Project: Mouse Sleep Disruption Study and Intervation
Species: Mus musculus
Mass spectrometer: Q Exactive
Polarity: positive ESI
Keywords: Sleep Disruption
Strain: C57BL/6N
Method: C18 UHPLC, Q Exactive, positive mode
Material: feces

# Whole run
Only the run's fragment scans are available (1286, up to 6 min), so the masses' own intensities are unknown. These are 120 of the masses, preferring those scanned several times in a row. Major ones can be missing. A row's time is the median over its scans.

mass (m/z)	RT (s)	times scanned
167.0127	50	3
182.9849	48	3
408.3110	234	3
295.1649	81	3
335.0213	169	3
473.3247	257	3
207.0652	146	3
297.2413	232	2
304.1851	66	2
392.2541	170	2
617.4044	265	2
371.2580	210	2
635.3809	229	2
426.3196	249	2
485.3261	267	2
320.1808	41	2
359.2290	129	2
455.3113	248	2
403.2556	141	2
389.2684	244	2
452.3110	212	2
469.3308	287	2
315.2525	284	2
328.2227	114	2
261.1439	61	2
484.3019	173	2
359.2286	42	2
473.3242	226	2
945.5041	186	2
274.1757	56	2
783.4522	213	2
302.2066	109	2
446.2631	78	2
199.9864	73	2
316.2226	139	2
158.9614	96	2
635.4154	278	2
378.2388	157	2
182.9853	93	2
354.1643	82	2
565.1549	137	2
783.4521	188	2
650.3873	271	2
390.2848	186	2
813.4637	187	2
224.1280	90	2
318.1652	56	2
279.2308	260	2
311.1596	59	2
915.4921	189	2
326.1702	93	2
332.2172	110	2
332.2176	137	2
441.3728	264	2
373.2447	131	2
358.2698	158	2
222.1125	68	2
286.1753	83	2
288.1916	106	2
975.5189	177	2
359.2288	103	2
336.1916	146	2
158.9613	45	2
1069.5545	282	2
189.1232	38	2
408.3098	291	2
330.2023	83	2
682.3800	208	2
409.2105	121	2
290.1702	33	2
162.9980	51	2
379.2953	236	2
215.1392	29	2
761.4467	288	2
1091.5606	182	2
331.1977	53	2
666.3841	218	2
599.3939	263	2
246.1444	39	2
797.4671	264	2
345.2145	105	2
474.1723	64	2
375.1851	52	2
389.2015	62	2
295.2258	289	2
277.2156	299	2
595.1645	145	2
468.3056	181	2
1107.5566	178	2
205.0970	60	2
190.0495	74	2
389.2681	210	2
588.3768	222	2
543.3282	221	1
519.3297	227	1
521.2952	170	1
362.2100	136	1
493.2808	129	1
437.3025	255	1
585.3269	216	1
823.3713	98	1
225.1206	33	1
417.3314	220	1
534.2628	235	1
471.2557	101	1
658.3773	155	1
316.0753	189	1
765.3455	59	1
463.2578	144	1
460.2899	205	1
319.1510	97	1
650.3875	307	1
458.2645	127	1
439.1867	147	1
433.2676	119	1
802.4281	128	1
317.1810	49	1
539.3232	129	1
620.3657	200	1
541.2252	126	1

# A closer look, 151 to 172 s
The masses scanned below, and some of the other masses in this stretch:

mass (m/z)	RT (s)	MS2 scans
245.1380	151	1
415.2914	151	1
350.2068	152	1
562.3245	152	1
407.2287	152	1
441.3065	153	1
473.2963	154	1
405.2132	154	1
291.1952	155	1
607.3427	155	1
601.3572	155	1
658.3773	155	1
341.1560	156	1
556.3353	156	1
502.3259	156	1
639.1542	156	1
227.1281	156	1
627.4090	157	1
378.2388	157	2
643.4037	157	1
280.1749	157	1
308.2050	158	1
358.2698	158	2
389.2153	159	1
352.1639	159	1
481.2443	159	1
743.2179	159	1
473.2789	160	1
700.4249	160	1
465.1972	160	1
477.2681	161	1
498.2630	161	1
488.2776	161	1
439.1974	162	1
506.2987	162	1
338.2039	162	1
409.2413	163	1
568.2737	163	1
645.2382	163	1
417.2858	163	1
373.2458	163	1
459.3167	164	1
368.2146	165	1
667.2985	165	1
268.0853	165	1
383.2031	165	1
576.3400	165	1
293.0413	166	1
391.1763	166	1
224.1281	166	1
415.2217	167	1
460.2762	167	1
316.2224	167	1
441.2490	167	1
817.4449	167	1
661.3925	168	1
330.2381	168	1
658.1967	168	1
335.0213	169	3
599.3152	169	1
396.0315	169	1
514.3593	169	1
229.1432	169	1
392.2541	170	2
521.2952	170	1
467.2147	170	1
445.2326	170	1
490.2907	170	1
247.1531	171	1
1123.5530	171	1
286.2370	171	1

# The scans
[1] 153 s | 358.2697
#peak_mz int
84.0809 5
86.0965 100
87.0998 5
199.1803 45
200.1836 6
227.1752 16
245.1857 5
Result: Ion C18H36N3O4+, likely [M+H]+ of C18H35N3O4; structure open.
Candidates for C18H35N3O4 [M+H]+, with the chance of each: 0.15 Leu-leu-leu, CC(C)CC(N)C(=O)NC(CC(C)C)C(=O)NC(CC(C)C)C(=O)O; 0.04 Ile-Ile-Ile, CCC(C)C(N)C(=O)NC(C(=O)NC(C(=O)O)C(C)CC)C(C)CC; 0.81 not listed
Annotated peaks: 245.1857 C12H25N2O3+; 227.1752 C12H23N2O2+; 199.1803 C11H23N2O+; 86.0965 C5H12N+; 84.0809 C5H10N+

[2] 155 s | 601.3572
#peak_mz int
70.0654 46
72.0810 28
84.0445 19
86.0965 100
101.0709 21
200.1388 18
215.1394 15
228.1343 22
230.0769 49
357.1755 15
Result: Ion C27H49N6O9+, likely [M+H]+ of C27H48N6O9; structure open. This scan alone may not settle the call.
Annotated peaks: 357.1755 C15H25N4O6+; 230.0769 C8H12N3O5+; 228.1343 C10H18N3O3+; 215.1394 C10H19N2O3+; 200.1388 C9H18N3O2+; 101.0709 C4H9N2O+; 86.0965 C5H12N+; 84.0445 C4H6NO+; 72.0810 C4H10N+; 70.0654 C4H8N+

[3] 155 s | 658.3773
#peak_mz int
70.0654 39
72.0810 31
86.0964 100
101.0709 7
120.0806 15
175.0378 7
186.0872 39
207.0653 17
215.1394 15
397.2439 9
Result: Low-mass fragments fit 120.0806 C8H10N+, 101.0709 C4H9N2O+, 86.0964 C5H12N+, 72.0810 C4H10N+, 70.0654 C4H8N+. Often a marker: 120.0806 (phenylalanine immonium), 86.0964 (leucine or isoleucine immonium), 70.0654 (proline immonium); isomers are possible.

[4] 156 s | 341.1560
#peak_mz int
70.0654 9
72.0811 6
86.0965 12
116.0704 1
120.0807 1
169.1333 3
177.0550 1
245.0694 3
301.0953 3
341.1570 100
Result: Low-mass fragments fit 120.0807 C8H10N+, 116.0704 C5H10NO2+, 86.0965 C5H12N+, 72.0811 C4H10N+, 70.0654 C4H8N+. Often a marker: 86.0965 (leucine or isoleucine immonium), 70.0654 (proline immonium); isomers are possible.

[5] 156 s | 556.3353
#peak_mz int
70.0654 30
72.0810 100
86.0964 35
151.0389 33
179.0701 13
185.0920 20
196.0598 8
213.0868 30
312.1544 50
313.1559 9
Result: Ion C26H46N5O8+, likely [M+H]+ of C26H45N5O8; structure open.
Annotated peaks: 312.1544 C14H22N3O5+; 213.0868 C9H13N2O4+; 196.0598 C9H10NO4+; 185.0920 C8H13N2O3+; 179.0701 C10H11O3+; 151.0389 C8H7O3+; 86.0964 C5H12N+; 72.0810 C4H10N+; 70.0654 C4H8N+

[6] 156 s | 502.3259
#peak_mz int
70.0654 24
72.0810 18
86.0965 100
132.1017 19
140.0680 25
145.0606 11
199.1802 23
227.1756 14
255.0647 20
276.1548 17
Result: Best ion formula, uncertain: C23H44N5O7+. This scan alone may not settle the call.
Annotated peaks: 276.1548 C11H22N3O5+; 255.0647 C15H11O4+; 227.1756 C12H23N2O2+; 199.1802 C11H23N2O+; 145.0606 C5H9N2O3+; 132.1017 C6H14NO2+; 86.0965 C5H12N+; 72.0810 C4H10N+; 70.0654 C4H8N+

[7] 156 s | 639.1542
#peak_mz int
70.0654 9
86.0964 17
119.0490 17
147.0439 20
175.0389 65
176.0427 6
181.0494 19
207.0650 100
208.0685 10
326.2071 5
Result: Low-mass fragments fit 86.0964 C5H12N+, 70.0654 C4H8N+. Often a marker: 86.0964 (leucine or isoleucine immonium); isomers are possible.

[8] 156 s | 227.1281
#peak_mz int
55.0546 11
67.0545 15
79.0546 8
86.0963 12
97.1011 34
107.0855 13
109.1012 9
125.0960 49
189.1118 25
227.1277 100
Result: Low-mass fragments fit 109.1012 C8H13+, 107.0855 C8H11+, 97.1011 C7H13+, 86.0963 C5H12N+, 79.0546 C6H7+, 67.0545 C5H7+, 55.0546 C4H7+. Often a marker: 86.0963 (leucine or isoleucine immonium); isomers are possible.

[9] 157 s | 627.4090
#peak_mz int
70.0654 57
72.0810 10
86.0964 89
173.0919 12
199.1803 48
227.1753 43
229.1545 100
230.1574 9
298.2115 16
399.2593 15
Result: Best ion formula, uncertain: C30H55N6O8+.
Annotated peaks: 399.2593 C19H35N4O5+; 298.2115 C15H28N3O3+; 229.1545 C11H21N2O3+; 227.1753 C12H23N2O2+; 199.1803 C11H23N2O+; 173.0919 C7H13N2O3+; 86.0964 C5H12N+; 72.0810 C4H10N+; 70.0654 C4H8N+

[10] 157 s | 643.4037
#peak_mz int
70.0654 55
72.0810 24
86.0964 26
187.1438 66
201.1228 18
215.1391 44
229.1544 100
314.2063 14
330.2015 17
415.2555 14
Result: Ion C30H55N6O9+, likely [M+H]+ of C30H54N6O9; structure open.
Annotated peaks: 415.2555 C19H35N4O6+; 330.2015 C15H28N3O5+; 314.2063 C15H28N3O4+; 229.1544 C11H21N2O3+; 215.1391 C10H19N2O3+; 201.1228 C9H17N2O3+; 187.1438 C9H19N2O2+; 86.0964 C5H12N+; 72.0810 C4H10N+; 70.0654 C4H8N+

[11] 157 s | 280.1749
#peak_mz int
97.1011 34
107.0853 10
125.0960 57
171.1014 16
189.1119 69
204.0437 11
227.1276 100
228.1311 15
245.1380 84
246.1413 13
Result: Ion C12H26NO6+, likely [M+NH4]+ of C12H22O6; structure open.
Annotated peaks: 245.1380 C12H21O5+ (loss of H2O + NH3); 227.1276 C12H19O4+ (loss of 2 H2O + NH3); 189.1119 C9H17O4+ (loss of C3H9NO2); 171.1014 C9H15O3+; 125.0960 C8H13O+; 107.0853 C8H11+; 97.1011 C7H13+

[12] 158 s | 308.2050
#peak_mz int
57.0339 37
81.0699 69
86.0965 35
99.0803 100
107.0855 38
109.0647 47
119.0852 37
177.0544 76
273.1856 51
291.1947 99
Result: Best ion formula, uncertain: C14H30NO6+. This scan alone may not settle the call.
Annotated peaks: 119.0852 C9H11+; 109.0647 C7H9O+; 107.0855 C8H11+; 99.0803 C6H11O+; 81.0699 C6H9+; 57.0339 C3H5O+

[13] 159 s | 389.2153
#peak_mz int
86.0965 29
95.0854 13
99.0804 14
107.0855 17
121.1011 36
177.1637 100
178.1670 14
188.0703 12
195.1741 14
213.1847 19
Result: Ion C20H29N4O4+, likely [M+H]+ of C20H28N4O4; structure open. This scan alone may not settle the call.
Candidates for C20H28N4O4 [M+H]+, with the chance of each: 0.25 CCC(C)C(NC(=O)C(C)NC(=O)C(N)Cc1c[nH]c2ccccc12)C(=O)O; 0.04 CC(C)CC(NC(=O)C(C)NC(=O)C(N)Cc1c[nH]c2ccccc12)C(=O)O; 0.71 not listed
Annotated peaks: 213.1847 C13H25O2+; 195.1741 C13H23O+; 188.0703 C11H10NO2+; 177.1637 C13H21+; 121.1011 C9H13+; 107.0855 C8H11+; 99.0804 C6H11O+; 95.0854 C7H11+; 86.0965 C5H12N+

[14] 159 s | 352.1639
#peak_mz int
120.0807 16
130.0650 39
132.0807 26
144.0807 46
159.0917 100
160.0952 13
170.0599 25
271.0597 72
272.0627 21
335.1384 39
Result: Likely Trp-Phe, NC(Cc1c[nH]c2ccccc12)C(=O)NC(Cc1ccccc1)C(=O)O or a close isomer (C20H21N3O3, [M+H]+). Class: Carboxylic acids and derivatives.
Annotated peaks: 335.1384 C20H19N2O3+ (loss of NH3); 170.0599 C11H8NO+; 159.0917 C10H11N2+; 144.0807 C10H10N+; 132.0807 C9H10N+; 130.0650 C9H8N+; 120.0807 C8H10N+

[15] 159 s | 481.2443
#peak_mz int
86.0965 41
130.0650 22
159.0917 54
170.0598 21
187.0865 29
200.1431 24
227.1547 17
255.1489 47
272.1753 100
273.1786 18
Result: [M+H]+ of C26H32N4O5; a weak lead is CCC(C)C(NC(=O)C(N)Cc1c[nH]c2ccccc12)C(=O)NC(Cc1ccc(O)cc1)C(=O)O or something close to it. Class: Polypeptides.
Candidates for C26H32N4O5 [M+H]+, with the chance of each: 0.40 CCC(C)C(NC(=O)C(N)Cc1c[nH]c2ccccc12)C(=O)NC(Cc1ccc(O)cc1)C(=O)O; 0.10 CC(C)CC(NC(=O)C(N)Cc1c[nH]c2ccccc12)C(=O)NC(Cc1ccc(O)cc1)C(=O)O; 0.50 not listed
Annotated peaks: 272.1753 C16H22N3O+; 255.1489 C16H19N2O+; 227.1547 C15H19N2+; 200.1431 C14H18N+; 187.0865 C11H11N2O+; 170.0598 C11H8NO+; 159.0917 C10H11N2+; 130.0650 C9H8N+; 86.0965 C5H12N+

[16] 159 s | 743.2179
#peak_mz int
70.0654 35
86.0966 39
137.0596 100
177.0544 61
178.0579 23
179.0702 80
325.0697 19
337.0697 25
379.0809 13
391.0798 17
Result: Low-mass fragments fit 86.0966 C5H12N+, 70.0654 C4H8N+. Often a marker: 86.0966 (leucine or isoleucine immonium), 70.0654 (proline immonium); isomers are possible.

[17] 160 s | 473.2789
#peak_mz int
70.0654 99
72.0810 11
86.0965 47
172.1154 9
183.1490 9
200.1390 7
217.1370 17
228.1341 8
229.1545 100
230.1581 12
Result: Ion C25H37N4O5+, likely [M+H]+ of C25H36N4O5; structure open. Class: Polypeptides.
Candidates for C25H36N4O5 [M+H]+, with the chance of each: 0.16 CCC(C)C(NC(=O)C1CCCN1C(=O)C(Cc1ccccc1)NC(=O)C1CCCN1)C(=O)O (in silico); 0.05 CC(C)CC(NC(=O)C1CCCN1C(=O)C(Cc1ccccc1)NC(=O)C1CCCN1)C(=O)O (in silico); 0.79 not listed
Annotated peaks: 229.1545 C11H21N2O3+; 228.1341 C10H18N3O3+; 200.1390 C9H18N3O2+; 183.1490 C10H19N2O+; 86.0965 C5H12N+; 72.0810 C4H10N+; 70.0654 C4H8N+

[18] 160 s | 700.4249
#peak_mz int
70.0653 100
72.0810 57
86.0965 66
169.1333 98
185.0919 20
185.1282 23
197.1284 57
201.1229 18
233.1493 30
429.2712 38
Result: Ion C32H58N7O10+, likely [M+H]+ of C32H57N7O10; structure open.
Annotated peaks: 201.1229 C9H17N2O3+; 197.1284 C10H17N2O2+; 185.1282 C9H17N2O2+; 185.0919 C8H13N2O3+; 169.1333 C9H17N2O+; 86.0965 C5H12N+; 72.0810 C4H10N+; 70.0653 C4H8N+

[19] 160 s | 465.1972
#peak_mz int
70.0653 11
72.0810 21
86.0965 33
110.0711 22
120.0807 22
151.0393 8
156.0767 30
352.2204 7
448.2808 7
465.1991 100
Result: Best ion formula, uncertain: C24H30N2NaO6+. Another ion of the same compound would help confirm this.
Annotated peaks: 465.1991 C24H30N2NaO6+ precursor; 151.0393 C8H7O3+; 120.0807 C8H10N+; 86.0965 C5H12N+; 72.0810 C4H10N+; 70.0653 C4H8N+

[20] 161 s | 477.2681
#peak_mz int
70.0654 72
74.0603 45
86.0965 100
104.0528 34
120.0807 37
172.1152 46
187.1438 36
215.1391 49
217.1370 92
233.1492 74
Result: Low-mass fragments fit 120.0807 C8H10N+, 86.0965 C5H12N+, 74.0603 C3H8NO+, 70.0654 C4H8N+. Often a marker: 120.0807 (phenylalanine immonium), 86.0965 (leucine or isoleucine immonium), 70.0654 (proline immonium); isomers are possible.

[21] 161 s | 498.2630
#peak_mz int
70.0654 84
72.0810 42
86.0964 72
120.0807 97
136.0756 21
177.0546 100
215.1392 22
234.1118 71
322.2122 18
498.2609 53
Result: Ion C27H36N3O6+, likely [M+H]+ of C27H35N3O6; structure open.
Candidates for C27H35N3O6 [M+H]+, with the chance of each: 0.12 Di-feruloyl-spermidine, COc1cc(C=CC(=O)NCCCCNCCCNC(=O)C=Cc2ccc(O)c(OC)c2)ccc1O; 0.05 COc1cc(C=CC(=O)NCCCN(CCCCN)C(=O)C=Cc2ccc(O)c(OC)c2)ccc1O; 0.04 COc1cc(C=CC(=O)NCCCCN(CCCN)C(=O)C=Cc2ccc(O)c(OC)c2)ccc1O; 0.79 not listed
Annotated peaks: 498.2609 C27H36N3O6+ precursor; 322.2122 C17H28N3O3+; 234.1118 C13H16NO3+; 215.1392 C10H19N2O3+; 177.0546 C10H9O3+; 136.0756 C8H10NO+; 120.0807 C8H10N+; 86.0964 C5H12N+; 72.0810 C4H10N+; 70.0654 C4H8N+

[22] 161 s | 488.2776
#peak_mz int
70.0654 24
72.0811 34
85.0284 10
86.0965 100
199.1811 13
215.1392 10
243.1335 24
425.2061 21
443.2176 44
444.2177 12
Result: Low-mass fragments fit 86.0965 C5H12N+, 85.0284 C4H5O2+, 72.0811 C4H10N+, 70.0654 C4H8N+. Often a marker: 86.0965 (leucine or isoleucine immonium), 70.0654 (proline immonium); isomers are possible.

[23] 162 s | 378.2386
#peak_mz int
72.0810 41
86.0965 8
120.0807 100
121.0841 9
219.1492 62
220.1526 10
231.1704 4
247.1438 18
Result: [M+H]+ of C20H31N3O4; a weak lead is Phe-Leu-Val, CC(C)CC(NC(=O)C(N)Cc1ccccc1)C(=O)NC(C(=O)O)C(C)C or something close to it. Class: Polypeptides.
Annotated peaks: 247.1438 C14H19N2O2+; 231.1704 C11H23N2O3+; 219.1492 C13H19N2O+; 120.0807 C8H10N+; 86.0965 C5H12N+; 72.0810 C4H10N+

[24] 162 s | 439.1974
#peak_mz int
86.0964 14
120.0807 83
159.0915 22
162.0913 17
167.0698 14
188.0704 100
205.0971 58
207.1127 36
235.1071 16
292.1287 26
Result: [M+H]+ of C23H26N4O5; a weak lead is NC(CO)C(=O)NC(Cc1ccccc1)C(=O)NC(Cc1c[nH]c2ccccc12)C(=O)O or something close to it. Class: Polypeptides.
Annotated peaks: 292.1287 C14H18N3O4+; 235.1071 C12H15N2O3+; 207.1127 C11H15N2O2+; 205.0971 C11H13N2O2+; 188.0704 C11H10NO2+; 167.0698 C9H11O3+; 162.0913 C10H12NO+; 159.0915 C10H11N2+; 120.0807 C8H10N+; 86.0964 C5H12N+

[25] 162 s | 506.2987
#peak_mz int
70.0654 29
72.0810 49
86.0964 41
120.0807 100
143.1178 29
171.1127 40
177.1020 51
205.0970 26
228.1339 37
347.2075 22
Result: Ion C25H40N5O6+, likely [M+H]+ of C25H39N5O6; structure open. Class: Polypeptides.
Annotated peaks: 347.2075 C18H27N4O3+; 228.1339 C10H18N3O3+; 205.0970 C11H13N2O2+; 177.1020 C10H13N2O+; 171.1127 C8H15N2O2+; 143.1178 C7H15N2O+; 120.0807 C8H10N+; 86.0964 C5H12N+; 72.0810 C4H10N+; 70.0654 C4H8N+

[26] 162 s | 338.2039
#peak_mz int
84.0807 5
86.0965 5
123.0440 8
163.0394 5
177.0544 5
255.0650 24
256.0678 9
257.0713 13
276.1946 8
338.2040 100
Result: The ion is C15H29N3NaO4+. Another ion of the same compound would help confirm this.

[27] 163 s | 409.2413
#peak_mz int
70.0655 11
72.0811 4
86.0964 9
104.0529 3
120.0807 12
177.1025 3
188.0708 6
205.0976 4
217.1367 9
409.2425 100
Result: Ion C18H34N4NaO5+, likely [M+Na]+ of C18H34N4O5; structure open. Another ion of the same compound would help confirm this.
Annotated peaks: 409.2425 C18H34N4NaO5+ precursor; 188.0708 C11H10NO2+; 177.1025 C10H13N2O+; 120.0807 C8H10N+; 86.0964 C5H12N+; 72.0811 C4H10N+; 70.0655 C4H8N+

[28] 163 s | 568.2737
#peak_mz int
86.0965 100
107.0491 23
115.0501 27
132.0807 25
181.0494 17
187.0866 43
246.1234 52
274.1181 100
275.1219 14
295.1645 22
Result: Ion C29H38N5O7+, likely [M+H]+ of C29H37N5O7; structure open. Class: Polypeptides.
Candidates for C29H37N5O7 [M+H]+, with the chance of each: 0.13 CC(C)CC(NC(=O)C(Cc1c[nH]c2ccccc12)NC(=O)C(N)CO)C(=O)NC(Cc1ccc(O)cc1)C(=O)O (in silico); 0.06 CCC(C)C(NC(=O)C(Cc1c[nH]c2ccccc12)NC(=O)C(N)CO)C(=O)NC(Cc1ccc(O)cc1)C(=O)O (in silico); 0.81 not listed
Annotated peaks: 295.1645 C15H23N2O4+; 274.1181 C14H16N3O3+; 246.1234 C13H16N3O2+; 187.0866 C11H11N2O+; 181.0494 C9H9O4+; 132.0807 C9H10N+; 115.0501 C4H7N2O2+; 107.0491 C7H7O+; 86.0965 C5H12N+

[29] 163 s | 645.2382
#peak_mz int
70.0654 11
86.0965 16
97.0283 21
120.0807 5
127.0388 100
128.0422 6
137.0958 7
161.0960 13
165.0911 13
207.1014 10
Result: Low-mass fragments fit 120.0807 C8H10N+, 86.0965 C5H12N+, 70.0654 C4H8N+. Often a marker: 86.0965 (leucine or isoleucine immonium); isomers are possible.

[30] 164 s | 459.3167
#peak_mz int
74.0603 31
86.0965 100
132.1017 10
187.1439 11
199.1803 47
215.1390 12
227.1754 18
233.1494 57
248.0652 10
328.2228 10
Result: Ion C22H43N4O6+, likely [M+H]+ of C22H42N4O6; structure open. Class: Polypeptides.
Annotated peaks: 328.2228 C16H30N3O4+; 233.1494 C10H21N2O4+; 227.1754 C12H23N2O2+; 215.1390 C10H19N2O3+; 199.1803 C11H23N2O+; 187.1439 C9H19N2O2+; 132.1017 C6H14NO2+; 86.0965 C5H12N+; 74.0603 C3H8NO+

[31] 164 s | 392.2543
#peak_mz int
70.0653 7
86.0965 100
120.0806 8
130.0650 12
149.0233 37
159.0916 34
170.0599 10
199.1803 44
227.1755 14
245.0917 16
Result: [M+H]+ of C21H33N3O4; a weak lead is Leu-Leu-Phe, CC(C)CC(N)C(=O)NC(CC(C)C)C(=O)NC(Cc1ccccc1)C(=O)O or something close to it. Class: Polypeptides.
Candidates for C21H33N3O4 [M+H]+, with the chance of each: 0.10 Leu-Leu-Phe, CC(C)CC(N)C(=O)NC(CC(C)C)C(=O)NC(Cc1ccccc1)C(=O)O; 0.04 Leu-Ile-Phe, CCC(C)C(NC(=O)C(N)CC(C)C)C(=O)NC(Cc1ccccc1)C(=O)O; 0.86 not listed
Annotated peaks: 227.1755 C12H23N2O2+; 199.1803 C11H23N2O+; 170.0599 C11H8NO+; 159.0916 C10H11N2+; 149.0233 C8H5O3+; 130.0650 C9H8N+; 120.0806 C8H10N+; 86.0965 C5H12N+; 70.0653 C4H8N+

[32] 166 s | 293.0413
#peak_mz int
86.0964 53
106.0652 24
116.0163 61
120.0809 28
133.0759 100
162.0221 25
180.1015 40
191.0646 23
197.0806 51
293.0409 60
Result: Candidate ion formulas, none certain: C13H13N2O2S2+ 0.33. Low-mass fragments fit 86.0964 C5H12N+. Often a marker: 86.0964 (leucine or isoleucine immonium); isomers are possible.

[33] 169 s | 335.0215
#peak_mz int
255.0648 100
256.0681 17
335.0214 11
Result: Ion C15H11O7S+, likely [M+H]+ of C15H10O7S; structure open.
Annotated peaks: 335.0214 C15H11O7S+ precursor; 255.0648 C15H11O4+ (loss of SO3)

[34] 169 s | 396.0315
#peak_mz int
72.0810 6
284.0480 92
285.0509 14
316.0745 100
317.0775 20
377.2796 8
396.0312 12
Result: Ion C15H14N3O6S2+, likely [M+H]+ of C15H13N3O6S2; structure open.
Annotated peaks: 396.0312 C15H14N3O6S2+ precursor; 316.0745 C15H14N3O3S+ (loss of SO3); 284.0480 C14H10N3O2S+

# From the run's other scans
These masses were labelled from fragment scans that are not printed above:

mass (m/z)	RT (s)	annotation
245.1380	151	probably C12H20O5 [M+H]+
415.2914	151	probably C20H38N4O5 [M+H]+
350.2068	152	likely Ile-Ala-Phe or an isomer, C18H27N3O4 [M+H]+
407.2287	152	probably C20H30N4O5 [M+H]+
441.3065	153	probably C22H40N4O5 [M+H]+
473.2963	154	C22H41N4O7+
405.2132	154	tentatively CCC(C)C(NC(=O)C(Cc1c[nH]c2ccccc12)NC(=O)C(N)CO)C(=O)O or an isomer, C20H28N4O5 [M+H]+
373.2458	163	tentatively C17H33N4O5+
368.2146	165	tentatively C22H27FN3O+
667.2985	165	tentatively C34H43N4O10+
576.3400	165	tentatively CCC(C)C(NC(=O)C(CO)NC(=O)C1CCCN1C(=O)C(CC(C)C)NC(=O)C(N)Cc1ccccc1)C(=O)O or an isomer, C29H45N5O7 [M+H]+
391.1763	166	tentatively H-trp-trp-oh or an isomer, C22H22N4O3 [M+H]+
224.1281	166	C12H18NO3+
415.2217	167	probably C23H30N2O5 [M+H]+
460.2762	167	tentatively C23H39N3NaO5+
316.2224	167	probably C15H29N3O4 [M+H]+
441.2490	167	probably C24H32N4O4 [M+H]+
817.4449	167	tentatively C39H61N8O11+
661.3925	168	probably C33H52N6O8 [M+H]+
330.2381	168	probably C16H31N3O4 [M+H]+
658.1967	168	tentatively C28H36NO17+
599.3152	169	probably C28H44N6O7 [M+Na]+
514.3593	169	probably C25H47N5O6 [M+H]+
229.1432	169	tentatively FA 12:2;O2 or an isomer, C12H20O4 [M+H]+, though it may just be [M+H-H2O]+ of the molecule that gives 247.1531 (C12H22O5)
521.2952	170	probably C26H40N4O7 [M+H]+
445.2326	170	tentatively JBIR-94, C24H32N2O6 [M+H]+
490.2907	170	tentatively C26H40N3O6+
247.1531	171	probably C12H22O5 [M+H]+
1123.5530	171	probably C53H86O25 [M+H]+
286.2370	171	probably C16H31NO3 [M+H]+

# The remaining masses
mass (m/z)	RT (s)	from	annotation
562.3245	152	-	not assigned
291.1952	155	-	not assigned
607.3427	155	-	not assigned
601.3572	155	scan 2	probably C27H48N6O9 [M+H]+
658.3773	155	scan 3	not assigned
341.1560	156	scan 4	not assigned
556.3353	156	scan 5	probably C26H45N5O8 [M+H]+
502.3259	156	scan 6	tentatively C23H44N5O7+
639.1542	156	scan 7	not assigned
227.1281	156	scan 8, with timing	probably [M+H-2H2O]+ of the molecule that gives 280.1749 (C12H22O6)
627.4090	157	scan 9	tentatively C30H55N6O8+
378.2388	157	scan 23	tentatively Phe-Leu-Val or an isomer, C20H31N3O4 [M+H]+
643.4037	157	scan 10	probably C30H54N6O9 [M+H]+
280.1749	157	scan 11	probably C12H22O6 [M+NH4]+
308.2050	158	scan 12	tentatively C14H30NO6+
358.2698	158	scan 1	probably C18H35N3O4 [M+H]+
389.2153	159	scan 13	probably C20H28N4O4 [M+H]+
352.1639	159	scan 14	likely Trp-Phe or an isomer, C20H21N3O3 [M+H]+
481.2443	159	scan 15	tentatively CCC(C)C(NC(=O)C(N)Cc1c[nH]c2ccccc12)C(=O)NC(Cc1ccc(O)cc1)C(=O)O or an isomer, C26H32N4O5 [M+H]+
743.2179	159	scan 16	not assigned
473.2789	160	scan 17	probably C25H36N4O5 [M+H]+
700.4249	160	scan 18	probably C32H57N7O10 [M+H]+
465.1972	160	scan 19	tentatively C24H30N2NaO6+
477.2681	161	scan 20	not assigned
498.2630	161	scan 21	probably C27H35N3O6 [M+H]+
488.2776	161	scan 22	not assigned
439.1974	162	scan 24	tentatively NC(CO)C(=O)NC(Cc1ccccc1)C(=O)NC(Cc1c[nH]c2ccccc12)C(=O)O or an isomer, C23H26N4O5 [M+H]+
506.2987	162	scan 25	probably C25H39N5O6 [M+H]+
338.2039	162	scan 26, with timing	probably [M+Na]+ of the molecule that gives 316.2224 (C15H29N3O4)
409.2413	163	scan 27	probably C18H34N4O5 [M+Na]+
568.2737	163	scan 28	probably C29H37N5O7 [M+H]+
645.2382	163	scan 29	not assigned
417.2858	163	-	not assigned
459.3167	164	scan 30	probably C22H42N4O6 [M+H]+
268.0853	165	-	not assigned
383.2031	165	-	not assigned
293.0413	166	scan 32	not assigned
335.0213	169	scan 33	probably C15H10O7S [M+H]+
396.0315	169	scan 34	probably C15H13N3O6S2 [M+H]+
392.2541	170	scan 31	tentatively Leu-Leu-Phe or an isomer, C21H33N3O4 [M+H]+
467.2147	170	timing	probably [M+Na]+ of the molecule that gives 445.2326 (tentatively JBIR-94)

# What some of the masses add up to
- At 157 s, 2 masses probably come from one molecule, C12H22O6: 280.1749 [M+NH4]+ and 227.1281 [M+H-2H2O]+.
- At 167 s, 2 masses probably come from one molecule, C15H29N3O4: 316.2224 [M+H]+ and 338.2039 [M+Na]+.
- At 170 s, 2 masses probably come from one molecule, tentatively JBIR-94 (C24H32N2O6): 445.2326 [M+H]+ and 467.2147 [M+Na]+.